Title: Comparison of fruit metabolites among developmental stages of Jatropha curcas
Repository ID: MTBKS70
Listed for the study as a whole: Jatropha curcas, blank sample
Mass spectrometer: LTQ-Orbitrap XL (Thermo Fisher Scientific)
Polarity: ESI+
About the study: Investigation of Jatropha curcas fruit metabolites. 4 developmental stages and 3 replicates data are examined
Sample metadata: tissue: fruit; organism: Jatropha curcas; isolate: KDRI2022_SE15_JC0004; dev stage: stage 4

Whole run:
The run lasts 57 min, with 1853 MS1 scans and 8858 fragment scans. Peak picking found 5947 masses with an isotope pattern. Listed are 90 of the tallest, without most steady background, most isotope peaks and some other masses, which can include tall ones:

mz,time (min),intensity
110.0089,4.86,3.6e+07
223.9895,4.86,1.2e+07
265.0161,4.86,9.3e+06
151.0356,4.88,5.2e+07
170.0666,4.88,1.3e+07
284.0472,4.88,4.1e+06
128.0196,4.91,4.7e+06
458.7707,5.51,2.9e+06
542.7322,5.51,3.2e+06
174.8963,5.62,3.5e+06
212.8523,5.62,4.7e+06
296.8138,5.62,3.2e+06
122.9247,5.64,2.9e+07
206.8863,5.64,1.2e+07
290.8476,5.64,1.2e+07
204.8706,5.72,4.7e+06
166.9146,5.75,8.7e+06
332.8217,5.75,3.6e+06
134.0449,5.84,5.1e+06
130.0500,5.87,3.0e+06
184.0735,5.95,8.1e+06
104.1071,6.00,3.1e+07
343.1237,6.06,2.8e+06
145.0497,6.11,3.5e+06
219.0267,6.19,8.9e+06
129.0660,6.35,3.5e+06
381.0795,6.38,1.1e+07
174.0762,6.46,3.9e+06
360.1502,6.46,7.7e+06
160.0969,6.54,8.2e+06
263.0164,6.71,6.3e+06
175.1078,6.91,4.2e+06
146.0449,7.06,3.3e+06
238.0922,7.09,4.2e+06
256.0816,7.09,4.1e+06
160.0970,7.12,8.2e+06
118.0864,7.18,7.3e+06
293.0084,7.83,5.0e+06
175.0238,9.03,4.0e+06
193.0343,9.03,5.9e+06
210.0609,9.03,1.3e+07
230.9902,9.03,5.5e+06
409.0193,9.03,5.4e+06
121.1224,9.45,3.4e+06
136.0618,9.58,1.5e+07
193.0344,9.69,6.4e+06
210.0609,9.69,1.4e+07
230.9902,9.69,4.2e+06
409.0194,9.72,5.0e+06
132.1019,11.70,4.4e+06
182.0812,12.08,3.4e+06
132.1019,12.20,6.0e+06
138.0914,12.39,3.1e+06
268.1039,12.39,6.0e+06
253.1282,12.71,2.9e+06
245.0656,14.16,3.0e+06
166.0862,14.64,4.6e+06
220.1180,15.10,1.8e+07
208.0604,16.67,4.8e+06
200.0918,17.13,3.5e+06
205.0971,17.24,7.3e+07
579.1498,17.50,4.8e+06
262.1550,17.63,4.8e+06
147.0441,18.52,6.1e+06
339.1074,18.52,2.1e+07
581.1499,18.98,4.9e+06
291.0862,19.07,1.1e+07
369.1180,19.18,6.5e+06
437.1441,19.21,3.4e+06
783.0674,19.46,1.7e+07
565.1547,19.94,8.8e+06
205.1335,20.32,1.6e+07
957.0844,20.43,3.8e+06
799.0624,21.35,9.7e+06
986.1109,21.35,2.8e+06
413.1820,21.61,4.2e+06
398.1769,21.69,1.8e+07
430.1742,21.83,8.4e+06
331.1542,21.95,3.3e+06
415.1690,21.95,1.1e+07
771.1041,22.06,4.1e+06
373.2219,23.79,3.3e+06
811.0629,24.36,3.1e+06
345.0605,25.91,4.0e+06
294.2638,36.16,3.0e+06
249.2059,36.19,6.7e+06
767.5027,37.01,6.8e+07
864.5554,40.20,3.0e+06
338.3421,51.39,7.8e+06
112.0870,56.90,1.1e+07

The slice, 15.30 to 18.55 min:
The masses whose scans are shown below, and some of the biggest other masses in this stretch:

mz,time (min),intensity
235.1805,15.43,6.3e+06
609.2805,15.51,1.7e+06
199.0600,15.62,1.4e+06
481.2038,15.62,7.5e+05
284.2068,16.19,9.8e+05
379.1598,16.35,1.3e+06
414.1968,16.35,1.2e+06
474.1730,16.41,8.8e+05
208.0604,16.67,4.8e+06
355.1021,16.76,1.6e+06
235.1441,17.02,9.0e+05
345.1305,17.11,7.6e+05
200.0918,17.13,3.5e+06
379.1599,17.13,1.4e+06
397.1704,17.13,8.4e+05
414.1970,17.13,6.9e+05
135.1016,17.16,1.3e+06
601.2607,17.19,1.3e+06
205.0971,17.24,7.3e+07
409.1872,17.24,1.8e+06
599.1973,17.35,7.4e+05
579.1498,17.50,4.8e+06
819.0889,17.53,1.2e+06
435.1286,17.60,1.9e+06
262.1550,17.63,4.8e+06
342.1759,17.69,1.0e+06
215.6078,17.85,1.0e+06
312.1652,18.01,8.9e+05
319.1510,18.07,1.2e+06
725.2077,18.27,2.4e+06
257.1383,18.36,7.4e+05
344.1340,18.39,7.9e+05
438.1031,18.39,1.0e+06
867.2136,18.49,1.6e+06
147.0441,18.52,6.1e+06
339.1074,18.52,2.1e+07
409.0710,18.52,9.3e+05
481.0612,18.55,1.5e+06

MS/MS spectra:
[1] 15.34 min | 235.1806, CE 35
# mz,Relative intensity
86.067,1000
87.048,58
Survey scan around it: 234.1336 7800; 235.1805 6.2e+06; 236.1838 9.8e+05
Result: Tentative composition C14H23N2O+. Some main peaks are unassigned, so the spectrum may be mixed.

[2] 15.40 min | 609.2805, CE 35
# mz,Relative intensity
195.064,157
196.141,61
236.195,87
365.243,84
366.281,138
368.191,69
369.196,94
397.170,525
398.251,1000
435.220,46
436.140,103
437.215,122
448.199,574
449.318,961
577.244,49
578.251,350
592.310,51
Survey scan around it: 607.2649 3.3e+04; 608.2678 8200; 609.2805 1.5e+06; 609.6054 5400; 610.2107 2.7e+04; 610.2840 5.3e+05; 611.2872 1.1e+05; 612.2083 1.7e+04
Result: Tentative composition C33H41N2O9+.

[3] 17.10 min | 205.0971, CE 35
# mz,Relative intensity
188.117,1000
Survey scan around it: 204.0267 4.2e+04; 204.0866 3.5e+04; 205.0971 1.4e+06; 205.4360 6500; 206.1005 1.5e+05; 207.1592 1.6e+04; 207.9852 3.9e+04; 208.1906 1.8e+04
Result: Tentative composition C11H13N2O2+. A better scan would help confirm this. Some main peaks are unassigned, so the spectrum may be mixed.

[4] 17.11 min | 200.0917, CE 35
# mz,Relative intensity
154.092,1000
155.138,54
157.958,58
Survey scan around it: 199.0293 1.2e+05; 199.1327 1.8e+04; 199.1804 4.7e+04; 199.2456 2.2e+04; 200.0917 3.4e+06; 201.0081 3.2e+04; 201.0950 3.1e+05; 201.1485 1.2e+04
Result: Composition C9H14NO4+; not identified further. A better scan would help confirm this. Some main peaks are unassigned, so the spectrum may be mixed.

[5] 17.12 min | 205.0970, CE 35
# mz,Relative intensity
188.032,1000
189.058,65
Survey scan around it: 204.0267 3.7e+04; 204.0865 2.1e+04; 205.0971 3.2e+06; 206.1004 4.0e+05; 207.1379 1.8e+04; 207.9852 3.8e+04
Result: Tentative composition C11H13N2O2+. This ion alone may not settle the call. Some main peaks are unassigned, so the spectrum may be mixed.

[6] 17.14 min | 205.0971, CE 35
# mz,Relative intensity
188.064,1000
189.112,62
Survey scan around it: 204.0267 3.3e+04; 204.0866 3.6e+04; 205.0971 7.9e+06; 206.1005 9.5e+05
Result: Tentative composition C11H13N2O2+. A better scan would help confirm this. Some main peaks are unassigned, so the spectrum may be mixed.

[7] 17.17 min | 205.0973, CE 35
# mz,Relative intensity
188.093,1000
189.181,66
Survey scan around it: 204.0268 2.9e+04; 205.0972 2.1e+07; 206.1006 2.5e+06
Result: Tentative composition C11H13N2O2+. A better scan would help confirm this. Estimated probability 0.79.

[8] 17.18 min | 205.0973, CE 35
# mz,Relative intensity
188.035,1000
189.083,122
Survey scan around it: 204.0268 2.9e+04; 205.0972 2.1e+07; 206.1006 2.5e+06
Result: Tentative composition C11H13N2O2+. This ion alone may not settle the call. Some main peaks are unassigned, so the spectrum may be mixed.

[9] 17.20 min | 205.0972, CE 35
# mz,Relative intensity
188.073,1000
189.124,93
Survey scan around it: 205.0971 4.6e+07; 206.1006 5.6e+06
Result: Composition C11H13N2O2+; not identified further. A better scan would help confirm this.

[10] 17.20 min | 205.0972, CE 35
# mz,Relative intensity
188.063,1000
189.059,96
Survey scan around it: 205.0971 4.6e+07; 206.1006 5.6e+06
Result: Tentative composition C11H13N2O2+. This ion alone may not settle the call. Some main peaks are unassigned, so the spectrum may be mixed.

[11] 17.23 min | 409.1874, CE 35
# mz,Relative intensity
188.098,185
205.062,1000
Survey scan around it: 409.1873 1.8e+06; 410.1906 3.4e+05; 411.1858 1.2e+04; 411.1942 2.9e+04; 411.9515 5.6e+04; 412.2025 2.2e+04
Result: [2M+H]+ of C11H12N2O2; a weak lead is Tryptophan, NC(Cc1c[nH]c2ccccc12)C(=O)O or something close to it. This ion alone may not settle the call. Estimated probability 0.60.
Fragment ions: 205.062 C10H9N2O3+

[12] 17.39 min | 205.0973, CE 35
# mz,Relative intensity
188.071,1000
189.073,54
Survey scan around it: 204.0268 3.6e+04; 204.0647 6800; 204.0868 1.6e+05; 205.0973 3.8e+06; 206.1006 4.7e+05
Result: Composition C11H13N2O2+; not identified further. Estimated probability 0.92.
Fragment ions: 188.071 C11H10NO2+

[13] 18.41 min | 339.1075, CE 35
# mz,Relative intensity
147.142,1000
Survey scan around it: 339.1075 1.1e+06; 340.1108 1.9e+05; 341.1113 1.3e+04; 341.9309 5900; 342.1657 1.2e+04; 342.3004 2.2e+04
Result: Likely siloxane background ion. A better scan would help confirm this. Estimated probability 0.93.

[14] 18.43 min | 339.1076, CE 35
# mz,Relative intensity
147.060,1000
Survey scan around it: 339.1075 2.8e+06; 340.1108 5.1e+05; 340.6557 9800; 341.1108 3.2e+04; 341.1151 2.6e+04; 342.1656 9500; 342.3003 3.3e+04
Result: Likely siloxane background ion. Estimated probability 0.95.

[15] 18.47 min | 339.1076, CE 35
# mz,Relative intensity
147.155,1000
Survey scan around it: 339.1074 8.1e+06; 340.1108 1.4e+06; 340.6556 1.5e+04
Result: Likely siloxane background ion. A better scan would help confirm this. Estimated probability 0.93.

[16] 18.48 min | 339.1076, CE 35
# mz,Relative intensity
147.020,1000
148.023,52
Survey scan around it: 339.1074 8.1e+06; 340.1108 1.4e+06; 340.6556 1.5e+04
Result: Likely siloxane background ion. A better scan would help confirm this. Estimated probability 0.93.

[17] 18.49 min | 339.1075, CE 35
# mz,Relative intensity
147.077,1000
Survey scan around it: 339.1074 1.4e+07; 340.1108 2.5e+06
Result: Likely siloxane background ion. A better scan would help confirm this. Estimated probability 0.93.

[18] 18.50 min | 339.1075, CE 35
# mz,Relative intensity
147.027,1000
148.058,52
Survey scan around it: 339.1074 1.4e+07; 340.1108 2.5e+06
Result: Likely siloxane background ion. A better scan would help confirm this. Estimated probability 0.93.

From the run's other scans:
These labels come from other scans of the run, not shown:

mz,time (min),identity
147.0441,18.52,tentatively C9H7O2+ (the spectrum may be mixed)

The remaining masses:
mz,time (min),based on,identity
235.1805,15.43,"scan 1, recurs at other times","tentatively C14H23N2O+ (the spectrum may be mixed) (perhaps background, or a peak's tail)"
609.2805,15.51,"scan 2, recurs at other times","tentatively C33H41N2O9+ (perhaps background, or a peak's tail)"
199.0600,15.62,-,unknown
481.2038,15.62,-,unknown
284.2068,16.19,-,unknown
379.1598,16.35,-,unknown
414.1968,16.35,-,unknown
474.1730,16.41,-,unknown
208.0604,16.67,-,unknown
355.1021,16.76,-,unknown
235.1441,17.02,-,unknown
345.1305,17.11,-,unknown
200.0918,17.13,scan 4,probably C9H14NO4+ (the spectrum may be mixed)
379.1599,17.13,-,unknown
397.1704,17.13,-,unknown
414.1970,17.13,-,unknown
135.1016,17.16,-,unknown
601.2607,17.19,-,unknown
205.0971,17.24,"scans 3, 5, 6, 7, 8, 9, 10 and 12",tentatively C11H13N2O2+ (the spectrum may be mixed)
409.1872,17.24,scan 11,"tentatively Tryptophan or an isomer, C11H12N2O2 [2M+H]+"
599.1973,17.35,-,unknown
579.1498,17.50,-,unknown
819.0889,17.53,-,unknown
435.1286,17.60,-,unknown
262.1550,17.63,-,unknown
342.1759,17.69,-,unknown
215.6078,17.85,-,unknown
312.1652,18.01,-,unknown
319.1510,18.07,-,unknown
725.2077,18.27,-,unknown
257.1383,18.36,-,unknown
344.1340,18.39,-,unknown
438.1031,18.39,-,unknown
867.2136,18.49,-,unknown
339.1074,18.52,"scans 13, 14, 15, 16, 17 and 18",probably a siloxane background ion
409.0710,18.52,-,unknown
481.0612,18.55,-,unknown